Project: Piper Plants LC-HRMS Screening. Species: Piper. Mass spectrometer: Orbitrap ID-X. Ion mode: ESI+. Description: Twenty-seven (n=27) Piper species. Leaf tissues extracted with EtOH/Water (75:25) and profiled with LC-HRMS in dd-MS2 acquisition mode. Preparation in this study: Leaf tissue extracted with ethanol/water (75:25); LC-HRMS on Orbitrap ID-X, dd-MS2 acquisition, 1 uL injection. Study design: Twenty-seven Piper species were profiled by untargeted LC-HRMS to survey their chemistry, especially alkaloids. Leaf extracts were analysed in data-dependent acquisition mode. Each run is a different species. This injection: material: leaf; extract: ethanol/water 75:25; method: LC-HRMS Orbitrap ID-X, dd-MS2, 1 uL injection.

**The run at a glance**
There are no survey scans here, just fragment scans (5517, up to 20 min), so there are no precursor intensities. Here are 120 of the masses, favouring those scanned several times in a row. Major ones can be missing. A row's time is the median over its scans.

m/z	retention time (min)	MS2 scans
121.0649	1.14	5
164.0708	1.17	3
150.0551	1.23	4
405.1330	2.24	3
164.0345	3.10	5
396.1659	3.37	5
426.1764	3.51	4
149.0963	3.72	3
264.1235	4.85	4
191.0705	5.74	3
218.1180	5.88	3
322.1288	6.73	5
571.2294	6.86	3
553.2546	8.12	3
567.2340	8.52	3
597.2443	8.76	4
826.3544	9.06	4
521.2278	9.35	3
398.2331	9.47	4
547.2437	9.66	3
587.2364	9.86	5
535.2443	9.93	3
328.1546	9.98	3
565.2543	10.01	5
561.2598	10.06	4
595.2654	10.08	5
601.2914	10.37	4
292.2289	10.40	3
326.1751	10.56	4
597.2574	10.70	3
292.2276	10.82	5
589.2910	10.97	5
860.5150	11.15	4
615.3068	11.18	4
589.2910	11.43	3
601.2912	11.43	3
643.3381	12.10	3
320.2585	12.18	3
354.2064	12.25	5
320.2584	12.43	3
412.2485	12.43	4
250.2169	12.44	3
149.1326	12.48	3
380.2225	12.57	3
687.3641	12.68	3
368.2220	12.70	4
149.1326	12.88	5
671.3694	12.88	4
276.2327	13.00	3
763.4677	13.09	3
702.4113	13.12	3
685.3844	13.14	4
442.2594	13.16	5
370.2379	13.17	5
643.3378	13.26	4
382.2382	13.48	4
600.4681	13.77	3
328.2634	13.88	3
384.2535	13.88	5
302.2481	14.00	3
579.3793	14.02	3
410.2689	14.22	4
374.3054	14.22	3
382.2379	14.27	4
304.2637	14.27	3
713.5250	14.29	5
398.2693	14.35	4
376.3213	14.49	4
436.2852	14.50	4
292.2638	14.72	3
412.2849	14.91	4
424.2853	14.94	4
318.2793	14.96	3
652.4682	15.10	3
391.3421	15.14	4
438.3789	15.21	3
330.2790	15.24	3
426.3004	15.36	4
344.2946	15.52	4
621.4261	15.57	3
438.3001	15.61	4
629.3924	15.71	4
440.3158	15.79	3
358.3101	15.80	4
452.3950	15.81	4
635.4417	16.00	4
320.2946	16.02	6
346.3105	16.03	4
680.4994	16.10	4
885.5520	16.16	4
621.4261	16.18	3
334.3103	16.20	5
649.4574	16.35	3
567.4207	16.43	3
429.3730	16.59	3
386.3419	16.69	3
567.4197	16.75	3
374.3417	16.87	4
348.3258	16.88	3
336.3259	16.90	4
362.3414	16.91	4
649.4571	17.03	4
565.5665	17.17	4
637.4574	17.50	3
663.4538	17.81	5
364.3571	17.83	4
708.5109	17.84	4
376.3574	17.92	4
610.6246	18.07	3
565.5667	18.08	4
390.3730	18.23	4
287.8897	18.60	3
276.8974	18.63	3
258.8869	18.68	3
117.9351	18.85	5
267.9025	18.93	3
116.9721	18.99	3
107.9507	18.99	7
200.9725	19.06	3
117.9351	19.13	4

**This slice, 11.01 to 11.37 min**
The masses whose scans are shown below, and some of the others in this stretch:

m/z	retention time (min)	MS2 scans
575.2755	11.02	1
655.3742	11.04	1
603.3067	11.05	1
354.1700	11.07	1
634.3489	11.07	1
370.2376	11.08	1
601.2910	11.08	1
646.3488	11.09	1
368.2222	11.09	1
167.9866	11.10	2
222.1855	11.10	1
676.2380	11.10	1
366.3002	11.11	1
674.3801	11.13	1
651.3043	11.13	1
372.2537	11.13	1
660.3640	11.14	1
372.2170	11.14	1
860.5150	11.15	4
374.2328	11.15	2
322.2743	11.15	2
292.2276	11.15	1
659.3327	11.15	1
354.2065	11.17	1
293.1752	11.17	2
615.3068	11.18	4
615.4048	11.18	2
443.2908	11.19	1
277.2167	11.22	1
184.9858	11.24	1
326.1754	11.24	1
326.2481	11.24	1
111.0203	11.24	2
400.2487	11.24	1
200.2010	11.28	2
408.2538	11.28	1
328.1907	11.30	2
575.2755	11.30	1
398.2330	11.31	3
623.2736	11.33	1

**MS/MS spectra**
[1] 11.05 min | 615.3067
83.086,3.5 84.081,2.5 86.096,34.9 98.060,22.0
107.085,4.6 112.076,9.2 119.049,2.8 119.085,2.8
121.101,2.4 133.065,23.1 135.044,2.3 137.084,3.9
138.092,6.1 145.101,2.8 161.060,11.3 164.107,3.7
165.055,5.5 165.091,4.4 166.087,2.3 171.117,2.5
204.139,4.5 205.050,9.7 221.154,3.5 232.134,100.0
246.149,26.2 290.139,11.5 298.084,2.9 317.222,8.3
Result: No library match. Candidate ion formulas, none certain: C36H43N2O7+, score 0.16. Fragments with one fitting formula: 138.092 C8H12NO+, 112.076 C6H10NO+, 98.060 C5H8NO+, 86.096 C5H12N+. Possible markers: 86.096 (leucine or isoleucine immonium).

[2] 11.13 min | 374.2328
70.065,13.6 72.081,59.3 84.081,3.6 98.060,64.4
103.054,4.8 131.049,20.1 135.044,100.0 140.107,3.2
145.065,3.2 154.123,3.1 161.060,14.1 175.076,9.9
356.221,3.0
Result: The ion is C22H32NO4+. Estimated probability 1.00. Likely class: Benzodioxoles.
Peak assignments:
  m/z 175.076 C11H11O2+ (loss of C11H21NO2)
  m/z 161.060 C10H9O2+
  m/z 135.044 C8H7O2+
  m/z 131.049 C9H7O+
  m/z 103.054 C8H7+
  m/z 98.060 C5H8NO+
  m/z 72.081 C4H10N+
  m/z 70.065 C4H8N+

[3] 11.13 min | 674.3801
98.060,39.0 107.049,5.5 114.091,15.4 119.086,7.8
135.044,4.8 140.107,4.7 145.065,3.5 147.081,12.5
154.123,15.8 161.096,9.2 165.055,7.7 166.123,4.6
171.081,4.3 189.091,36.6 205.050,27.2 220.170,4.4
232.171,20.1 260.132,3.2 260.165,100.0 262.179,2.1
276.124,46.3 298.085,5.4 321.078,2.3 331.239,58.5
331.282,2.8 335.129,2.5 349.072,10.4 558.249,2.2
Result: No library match. No formula scored well. Fragments with one fitting formula: 154.123 C9H16NO+, 119.086 C9H11+, 114.091 C6H12NO+, 107.049 C7H7O+, 98.060 C5H8NO+.

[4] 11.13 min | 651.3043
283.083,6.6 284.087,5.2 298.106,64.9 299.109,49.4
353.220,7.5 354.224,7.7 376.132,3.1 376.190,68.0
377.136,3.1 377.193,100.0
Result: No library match. Candidate ion formulas, none certain: C37H44N2NaO7+, score 0.20.

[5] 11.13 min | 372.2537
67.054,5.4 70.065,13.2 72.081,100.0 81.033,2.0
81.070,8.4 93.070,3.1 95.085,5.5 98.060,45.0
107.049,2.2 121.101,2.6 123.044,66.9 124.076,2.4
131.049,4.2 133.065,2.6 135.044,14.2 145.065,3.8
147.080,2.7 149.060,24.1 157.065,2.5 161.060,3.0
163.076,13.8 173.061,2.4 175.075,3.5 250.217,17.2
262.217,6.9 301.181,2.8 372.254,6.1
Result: Ion C23H34NO3+, likely [M+H]+ of C23H33NO3; structure open. Estimated probability 0.87.
Peak assignments:
  m/z 372.254 C23H34NO3+ precursor
  m/z 262.217 C17H28NO+ (loss of C6H6O2)
  m/z 250.217 C16H28NO+ (loss of C7H6O2)
  m/z 163.076 C10H11O2+
  m/z 149.060 C9H9O2+
  m/z 135.044 C8H7O2+
  m/z 131.049 C9H7O+
  m/z 123.044 C7H7O2+
  m/z 98.060 C5H8NO+
  m/z 95.085 C7H11+
  m/z 81.070 C6H9+
  m/z 72.081 C4H10N+
  m/z 70.065 C4H8N+
  m/z 67.054 C5H7+
Candidates for C23H33NO3 [M+H]+, with the chance of each:
  O=C(C=CCCCCCCCCC=Cc1ccc(O)c(O)c1)N1CCCC1 (in silico) 0.08
  O=C(CCCCCCCCCC=Cc1ccc2c(c1)OCO2)N1CCCC1 (in silico) 0.04
  something else 0.88

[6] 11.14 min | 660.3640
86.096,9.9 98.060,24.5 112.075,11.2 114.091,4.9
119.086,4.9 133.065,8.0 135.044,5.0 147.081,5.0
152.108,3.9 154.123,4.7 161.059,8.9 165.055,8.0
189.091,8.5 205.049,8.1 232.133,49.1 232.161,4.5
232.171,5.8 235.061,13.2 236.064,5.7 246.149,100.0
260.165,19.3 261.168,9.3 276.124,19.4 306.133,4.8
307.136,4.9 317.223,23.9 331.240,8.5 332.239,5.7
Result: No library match. No formula scored well. Fragments with one fitting formula: 112.075 C6H10NO+, 98.060 C5H8NO+, 86.096 C5H12N+.

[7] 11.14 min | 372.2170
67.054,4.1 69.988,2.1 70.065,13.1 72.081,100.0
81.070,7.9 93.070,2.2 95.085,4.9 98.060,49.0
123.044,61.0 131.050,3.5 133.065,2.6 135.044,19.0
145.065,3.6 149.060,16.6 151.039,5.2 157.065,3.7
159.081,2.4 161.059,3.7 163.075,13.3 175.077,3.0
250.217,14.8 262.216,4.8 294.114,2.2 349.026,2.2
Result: The ion is C22H30NO4+. Estimated probability 1.00. Likely class: Benzodioxoles.
Peak assignments:
  m/z 163.075 C10H11O2+
  m/z 151.039 C8H7O3+
  m/z 149.060 C9H9O2+
  m/z 135.044 C8H7O2+
  m/z 123.044 C7H7O2+
  m/z 98.060 C5H8NO+
  m/z 95.085 C7H11+
  m/z 81.070 C6H9+
  m/z 72.081 C4H10N+
  m/z 70.065 C4H8N+
  m/z 67.054 C5H7+

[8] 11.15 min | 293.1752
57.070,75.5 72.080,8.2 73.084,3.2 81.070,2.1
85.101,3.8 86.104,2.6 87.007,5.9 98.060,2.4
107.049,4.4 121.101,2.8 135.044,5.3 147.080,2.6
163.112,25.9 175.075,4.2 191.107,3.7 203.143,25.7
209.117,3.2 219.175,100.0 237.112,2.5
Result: Ion C17H25O4+, likely [M+H]+ of C17H24O4; structure open. Estimated probability 0.98.
Peak assignments:
  m/z 219.175 C15H23O+ (loss of C2H2O3)
  m/z 203.143 C14H19O+ (loss of C3H6O3)
  m/z 175.075 C11H11O2+ (loss of C6H14O2)
  m/z 163.112 C11H15O+ (loss of C6H10O3)
  m/z 135.044 C8H7O2+ (loss of C9H18O2)
  m/z 107.049 C7H7O+ (loss of C10H18O3)
  m/z 87.007 C3H3O3+
  m/z 57.070 C4H9+
Candidates for C17H24O4 [M+H]+, with the chance of each:
  3-(3,5-ditert-butyl-4-hydroxyphenyl)-2-oxopropanoic acid, CC(C)(C)c1cc(CC(=O)C(=O)O)cc(C(C)(C)C)c1O 0.48
  something else 0.52

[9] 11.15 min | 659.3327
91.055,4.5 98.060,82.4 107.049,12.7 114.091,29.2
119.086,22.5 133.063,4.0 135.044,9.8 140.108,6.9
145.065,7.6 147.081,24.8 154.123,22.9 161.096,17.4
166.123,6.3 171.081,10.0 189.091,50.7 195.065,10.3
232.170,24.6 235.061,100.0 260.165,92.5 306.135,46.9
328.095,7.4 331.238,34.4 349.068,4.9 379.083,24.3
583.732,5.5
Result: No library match. Candidate ion formulas, none certain: C38H47N2O8+, score 0.12. Fragments with one fitting formula: 166.123 C10H16NO+, 154.123 C9H16NO+, 119.086 C9H11+, 114.091 C6H12NO+, 107.049 C7H7O+, 98.060 C5H8NO+.

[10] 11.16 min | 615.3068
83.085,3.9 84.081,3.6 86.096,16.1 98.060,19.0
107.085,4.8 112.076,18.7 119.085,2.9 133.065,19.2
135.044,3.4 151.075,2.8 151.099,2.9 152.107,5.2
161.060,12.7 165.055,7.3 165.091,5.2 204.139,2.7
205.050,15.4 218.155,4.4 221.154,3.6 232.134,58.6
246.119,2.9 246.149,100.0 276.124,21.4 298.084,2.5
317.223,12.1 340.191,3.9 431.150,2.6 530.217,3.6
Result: Ion C36H43N2O7+, likely [M+H]+ of C36H42N2O7; structure open. Estimated probability 0.71. Likely class: Benzodioxoles. A better scan would help confirm this.
Peak assignments:
  m/z 317.223 C19H29N2O2+
  m/z 276.124 C15H18NO4+
  m/z 246.149 C15H20NO2+
  m/z 232.134 C14H18NO2+
  m/z 218.155 C14H20NO+
  m/z 205.050 C11H9O4+
  m/z 165.091 C10H13O2+
  m/z 165.055 C9H9O3+
  m/z 161.060 C10H9O2+
  m/z 152.107 C9H14NO+
  m/z 133.065 C9H9O+
  m/z 112.076 C6H10NO+
  m/z 107.085 C8H11+
  m/z 98.060 C5H8NO+
  m/z 86.096 C5H12N+

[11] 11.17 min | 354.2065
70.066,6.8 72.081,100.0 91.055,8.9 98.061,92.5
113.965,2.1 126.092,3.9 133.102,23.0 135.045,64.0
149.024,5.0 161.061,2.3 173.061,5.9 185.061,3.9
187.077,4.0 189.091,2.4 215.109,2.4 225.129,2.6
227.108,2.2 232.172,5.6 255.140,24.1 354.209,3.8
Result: The ion is C22H28NO3+. Another ion of the same compound would help confirm this. Estimated probability 0.96.
Peak assignments:
  m/z 354.209 C22H28NO3+ precursor
  m/z 135.045 C8H7O2+
  m/z 133.102 C10H13+
  m/z 98.061 C5H8NO+
  m/z 91.055 C7H7+
  m/z 72.081 C4H10N+
  m/z 70.066 C4H8N+

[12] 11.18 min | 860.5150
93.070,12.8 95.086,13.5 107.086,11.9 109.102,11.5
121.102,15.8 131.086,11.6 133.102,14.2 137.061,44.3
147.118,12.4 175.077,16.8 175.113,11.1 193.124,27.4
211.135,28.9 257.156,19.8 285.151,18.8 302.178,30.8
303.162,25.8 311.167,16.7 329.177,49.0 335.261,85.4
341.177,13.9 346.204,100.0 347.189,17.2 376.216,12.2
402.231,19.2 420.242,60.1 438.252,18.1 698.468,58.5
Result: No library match. No formula scored well. Fragments with one fitting formula: 109.102 C8H13+, 95.086 C7H11+, 93.070 C7H9+.

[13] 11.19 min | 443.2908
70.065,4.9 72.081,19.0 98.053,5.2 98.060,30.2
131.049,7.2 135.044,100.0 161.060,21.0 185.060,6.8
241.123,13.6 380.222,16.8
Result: Ion C26H39N2O4+, likely [M+H]+ of C26H38N2O4; structure open. Estimated probability 0.70.
Peak assignments:
  m/z 380.222 C24H30NO3+
  m/z 185.060 C12H9O2+
  m/z 161.060 C10H9O2+
  m/z 135.044 C8H7O2+
  m/z 131.049 C9H7O+
  m/z 98.060 C5H8NO+
  m/z 72.081 C4H10N+
  m/z 70.065 C4H8N+
Candidates for C26H38N2O4 [M+H]+, with the chance of each:
  COc1ccc(C(=O)NC2CCC3(C)CCC(C(C)C(=O)NC4CC4)C(O)C3C2C)cc1 0.14
  something else 0.86

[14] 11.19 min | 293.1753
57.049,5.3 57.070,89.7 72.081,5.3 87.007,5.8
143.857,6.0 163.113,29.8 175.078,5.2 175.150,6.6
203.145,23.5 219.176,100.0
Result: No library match. No formula scored well. Fragments with one fitting formula: 87.007 C3H3O3+, 72.081 C4H10N+, 57.070 C4H9+.

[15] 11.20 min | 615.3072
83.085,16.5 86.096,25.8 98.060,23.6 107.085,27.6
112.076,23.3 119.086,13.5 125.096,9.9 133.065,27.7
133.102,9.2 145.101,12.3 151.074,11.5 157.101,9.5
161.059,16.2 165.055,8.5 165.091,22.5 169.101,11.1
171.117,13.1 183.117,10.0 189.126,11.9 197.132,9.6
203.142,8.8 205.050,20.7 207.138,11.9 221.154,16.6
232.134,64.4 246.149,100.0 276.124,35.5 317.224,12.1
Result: Ion C36H43N2O7+, likely [M+H]+ of C36H42N2O7; structure open. Estimated probability 0.72. Likely class: Benzodioxoles. A better scan would help confirm this.
Peak assignments:
  m/z 276.124 C15H18NO4+
  m/z 246.149 C15H20NO2+
  m/z 232.134 C14H18NO2+
  m/z 221.154 C14H21O2+
  m/z 207.138 C13H19O2+
  m/z 205.050 C11H9O4+
  m/z 203.142 C14H19O+
  m/z 197.132 C15H17+
  m/z 183.117 C14H15+
  m/z 171.117 C13H15+
  m/z 169.101 C13H13+
  m/z 165.091 C10H13O2+
  m/z 165.055 C9H9O3+
  m/z 161.059 C10H9O2+
  m/z 157.101 C12H13+
  m/z 151.074 C9H11O2+
  m/z 145.101 C11H13+
  m/z 133.102 C10H13+
  m/z 133.065 C9H9O+
  m/z 125.096 C8H13O+
  m/z 119.086 C9H11+
  m/z 112.076 C6H10NO+
  m/z 107.085 C8H11+
  m/z 98.060 C5H8NO+
  m/z 86.096 C5H12N+
  m/z 83.085 C6H11+

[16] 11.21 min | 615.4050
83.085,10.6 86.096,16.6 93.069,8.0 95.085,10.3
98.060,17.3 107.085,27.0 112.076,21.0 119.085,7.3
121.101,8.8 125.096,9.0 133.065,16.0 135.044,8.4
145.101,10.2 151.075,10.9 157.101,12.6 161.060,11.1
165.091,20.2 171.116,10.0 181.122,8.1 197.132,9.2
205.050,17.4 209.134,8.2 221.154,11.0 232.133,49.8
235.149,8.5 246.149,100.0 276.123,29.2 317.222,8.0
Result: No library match. Candidate ion formulas, none certain: C32H59N2O7S+, score 0.39. Fragments with one fitting formula: 171.116 C13H15+, 157.101 C12H13+, 145.101 C11H13+, 125.096 C8H13O+, 121.101 C9H13+, 119.085 C9H11+, 112.076 C6H10NO+, 107.085 C8H11+, 98.060 C5H8NO+, 95.085 C7H11+, 93.069 C7H9+, 86.096 C5H12N+. Possible markers: 86.096 (leucine or isoleucine immonium).

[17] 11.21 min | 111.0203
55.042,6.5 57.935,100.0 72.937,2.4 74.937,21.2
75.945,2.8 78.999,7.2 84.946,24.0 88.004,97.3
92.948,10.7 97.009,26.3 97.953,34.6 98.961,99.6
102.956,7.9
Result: Likely inorganic or metal-containing ion. Estimated probability 0.80.

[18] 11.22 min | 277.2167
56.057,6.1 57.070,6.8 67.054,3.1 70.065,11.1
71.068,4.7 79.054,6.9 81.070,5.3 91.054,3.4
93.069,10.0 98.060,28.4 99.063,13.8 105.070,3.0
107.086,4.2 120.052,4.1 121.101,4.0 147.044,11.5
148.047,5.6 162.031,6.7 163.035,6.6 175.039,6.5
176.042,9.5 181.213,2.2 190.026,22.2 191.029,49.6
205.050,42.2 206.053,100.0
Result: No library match. No formula scored well. Fragments with one fitting formula: 93.069 C7H9+, 81.070 C6H9+, 79.054 C6H7+, 70.065 C4H8N+, 57.070 C4H9+.

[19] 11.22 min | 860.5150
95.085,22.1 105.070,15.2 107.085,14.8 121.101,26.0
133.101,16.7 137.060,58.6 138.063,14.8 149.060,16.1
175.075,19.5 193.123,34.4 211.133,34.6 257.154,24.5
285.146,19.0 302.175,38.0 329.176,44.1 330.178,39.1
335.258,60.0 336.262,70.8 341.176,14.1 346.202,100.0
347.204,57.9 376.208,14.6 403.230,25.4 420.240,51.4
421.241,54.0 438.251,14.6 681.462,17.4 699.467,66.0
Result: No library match. No formula scored well. Fragments with one fitting formula: 137.060 C8H9O2+, 133.101 C10H13+, 121.101 C9H13+, 107.085 C8H11+, 105.070 C8H9+, 95.085 C7H11+.

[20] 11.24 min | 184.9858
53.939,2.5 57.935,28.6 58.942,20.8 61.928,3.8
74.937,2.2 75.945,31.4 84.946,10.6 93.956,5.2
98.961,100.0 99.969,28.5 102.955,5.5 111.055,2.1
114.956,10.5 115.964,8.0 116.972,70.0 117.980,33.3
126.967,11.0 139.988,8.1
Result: Likely inorganic or metal-containing ion. Estimated probability 0.80.

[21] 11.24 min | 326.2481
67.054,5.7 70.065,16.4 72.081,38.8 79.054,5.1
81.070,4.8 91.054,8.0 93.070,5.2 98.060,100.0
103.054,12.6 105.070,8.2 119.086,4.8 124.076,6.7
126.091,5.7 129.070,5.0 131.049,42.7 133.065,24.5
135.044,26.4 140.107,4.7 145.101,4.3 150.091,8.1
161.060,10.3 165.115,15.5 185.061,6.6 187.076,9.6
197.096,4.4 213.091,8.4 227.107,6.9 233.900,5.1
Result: A weak lead: FA 18:6 amide of pyrrolidine, C22H31NO, [M+H]+. Estimated probability 0.80.
Peak assignments:
  m/z 197.096 C14H13O+ (loss of C8H19N)
  m/z 165.115 C10H15NO+•
  m/z 150.091 C9H12NO+ (loss of C13H20)
  m/z 145.101 C11H13+ (loss of C11H19NO)
  m/z 140.107 C8H14NO+ (loss of C14H18)
  m/z 133.065 C9H9O+ (loss of C13H23N)
  m/z 131.049 C9H7O+ (loss of C13H25N)
  m/z 129.070 C10H9+ (loss of C12H23NO)
  m/z 126.091 C7H12NO+
  m/z 124.076 C7H10NO+
  m/z 119.086 C9H11+
  m/z 105.070 C8H9+
  m/z 103.054 C8H7+
  m/z 98.060 C5H8NO+
  m/z 93.070 C7H9+
  m/z 91.054 C7H7+
  m/z 81.070 C6H9+
  m/z 79.054 C6H7+
  m/z 72.081 C4H10N+
  m/z 70.065 C4H8N+
  m/z 67.054 C5H7+

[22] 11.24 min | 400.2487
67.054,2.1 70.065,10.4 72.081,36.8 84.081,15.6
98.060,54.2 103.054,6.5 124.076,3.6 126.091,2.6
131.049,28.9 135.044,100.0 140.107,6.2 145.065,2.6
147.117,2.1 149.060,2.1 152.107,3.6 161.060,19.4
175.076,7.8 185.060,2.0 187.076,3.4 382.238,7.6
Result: Ion C24H34NO4+, likely [M+H]+ of C24H33NO4; structure open. Estimated probability 0.92. Likely class: Benzodioxoles.
Peak assignments:
  m/z 382.238 C24H32NO3+ (loss of H2O)
  m/z 175.076 C11H11O2+
  m/z 161.060 C10H9O2+
  m/z 140.107 C8H14NO+
  m/z 135.044 C8H7O2+
  m/z 131.049 C9H7O+
  m/z 103.054 C8H7+
  m/z 98.060 C5H8NO+
  m/z 84.081 C5H10N+
  m/z 72.081 C4H10N+
  m/z 70.065 C4H8N+

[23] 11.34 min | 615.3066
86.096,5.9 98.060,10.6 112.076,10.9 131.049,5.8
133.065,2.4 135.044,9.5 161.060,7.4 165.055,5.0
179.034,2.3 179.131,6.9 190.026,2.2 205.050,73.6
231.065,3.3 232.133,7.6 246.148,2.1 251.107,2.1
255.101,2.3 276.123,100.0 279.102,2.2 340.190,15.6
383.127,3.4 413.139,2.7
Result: Ion C36H43N2O7+, likely [M+H]+ of C36H42N2O7; structure open. Estimated probability 0.77.
Peak assignments:
  m/z 340.190 C21H26NO3+
  m/z 276.123 C15H18NO4+
  m/z 232.133 C14H18NO2+
  m/z 205.050 C11H9O4+
  m/z 165.055 C9H9O3+
  m/z 161.060 C10H9O2+
  m/z 135.044 C8H7O2+
  m/z 131.049 C9H7O+
  m/z 112.076 C6H10NO+
  m/z 98.060 C5H8NO+
  m/z 86.096 C5H12N+

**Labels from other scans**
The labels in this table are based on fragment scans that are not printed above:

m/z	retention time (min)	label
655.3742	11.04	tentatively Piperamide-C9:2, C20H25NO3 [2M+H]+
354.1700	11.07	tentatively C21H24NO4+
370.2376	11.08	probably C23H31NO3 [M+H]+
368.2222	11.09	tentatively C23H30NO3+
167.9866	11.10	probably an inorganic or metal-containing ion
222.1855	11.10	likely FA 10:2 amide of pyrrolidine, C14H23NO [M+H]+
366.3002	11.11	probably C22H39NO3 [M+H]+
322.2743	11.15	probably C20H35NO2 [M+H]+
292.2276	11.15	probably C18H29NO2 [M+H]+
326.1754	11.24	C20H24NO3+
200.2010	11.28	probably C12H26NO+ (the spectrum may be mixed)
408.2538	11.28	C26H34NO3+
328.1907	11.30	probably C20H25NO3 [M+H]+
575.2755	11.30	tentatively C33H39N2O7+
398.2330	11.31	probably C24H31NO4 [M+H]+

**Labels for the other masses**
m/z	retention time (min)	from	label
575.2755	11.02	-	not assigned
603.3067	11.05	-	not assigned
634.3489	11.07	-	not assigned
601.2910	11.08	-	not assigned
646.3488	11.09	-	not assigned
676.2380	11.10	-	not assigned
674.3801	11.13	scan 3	not assigned
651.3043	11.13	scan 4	not assigned
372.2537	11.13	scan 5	probably C23H33NO3 [M+H]+
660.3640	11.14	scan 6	not assigned
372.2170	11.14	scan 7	C22H30NO4+
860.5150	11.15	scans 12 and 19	not assigned
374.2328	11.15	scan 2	C22H32NO4+
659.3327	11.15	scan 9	not assigned
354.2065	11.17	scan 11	probably C22H28NO3+
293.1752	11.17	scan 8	probably C17H24O4 [M+H]+
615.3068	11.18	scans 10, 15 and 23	probably C36H42N2O7 [M+H]+
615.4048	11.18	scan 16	not assigned
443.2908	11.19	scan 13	probably C26H38N2O4 [M+H]+
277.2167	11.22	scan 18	not assigned
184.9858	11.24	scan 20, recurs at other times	probably an inorganic or metal-containing ion (perhaps background, or a peak's tail)
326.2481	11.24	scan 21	tentatively FA 18:6 amide of pyrrolidine, C22H31NO [M+H]+
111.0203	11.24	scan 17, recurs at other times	probably an inorganic or metal-containing ion (perhaps background, or a peak's tail)
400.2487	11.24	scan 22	probably C24H33NO4 [M+H]+
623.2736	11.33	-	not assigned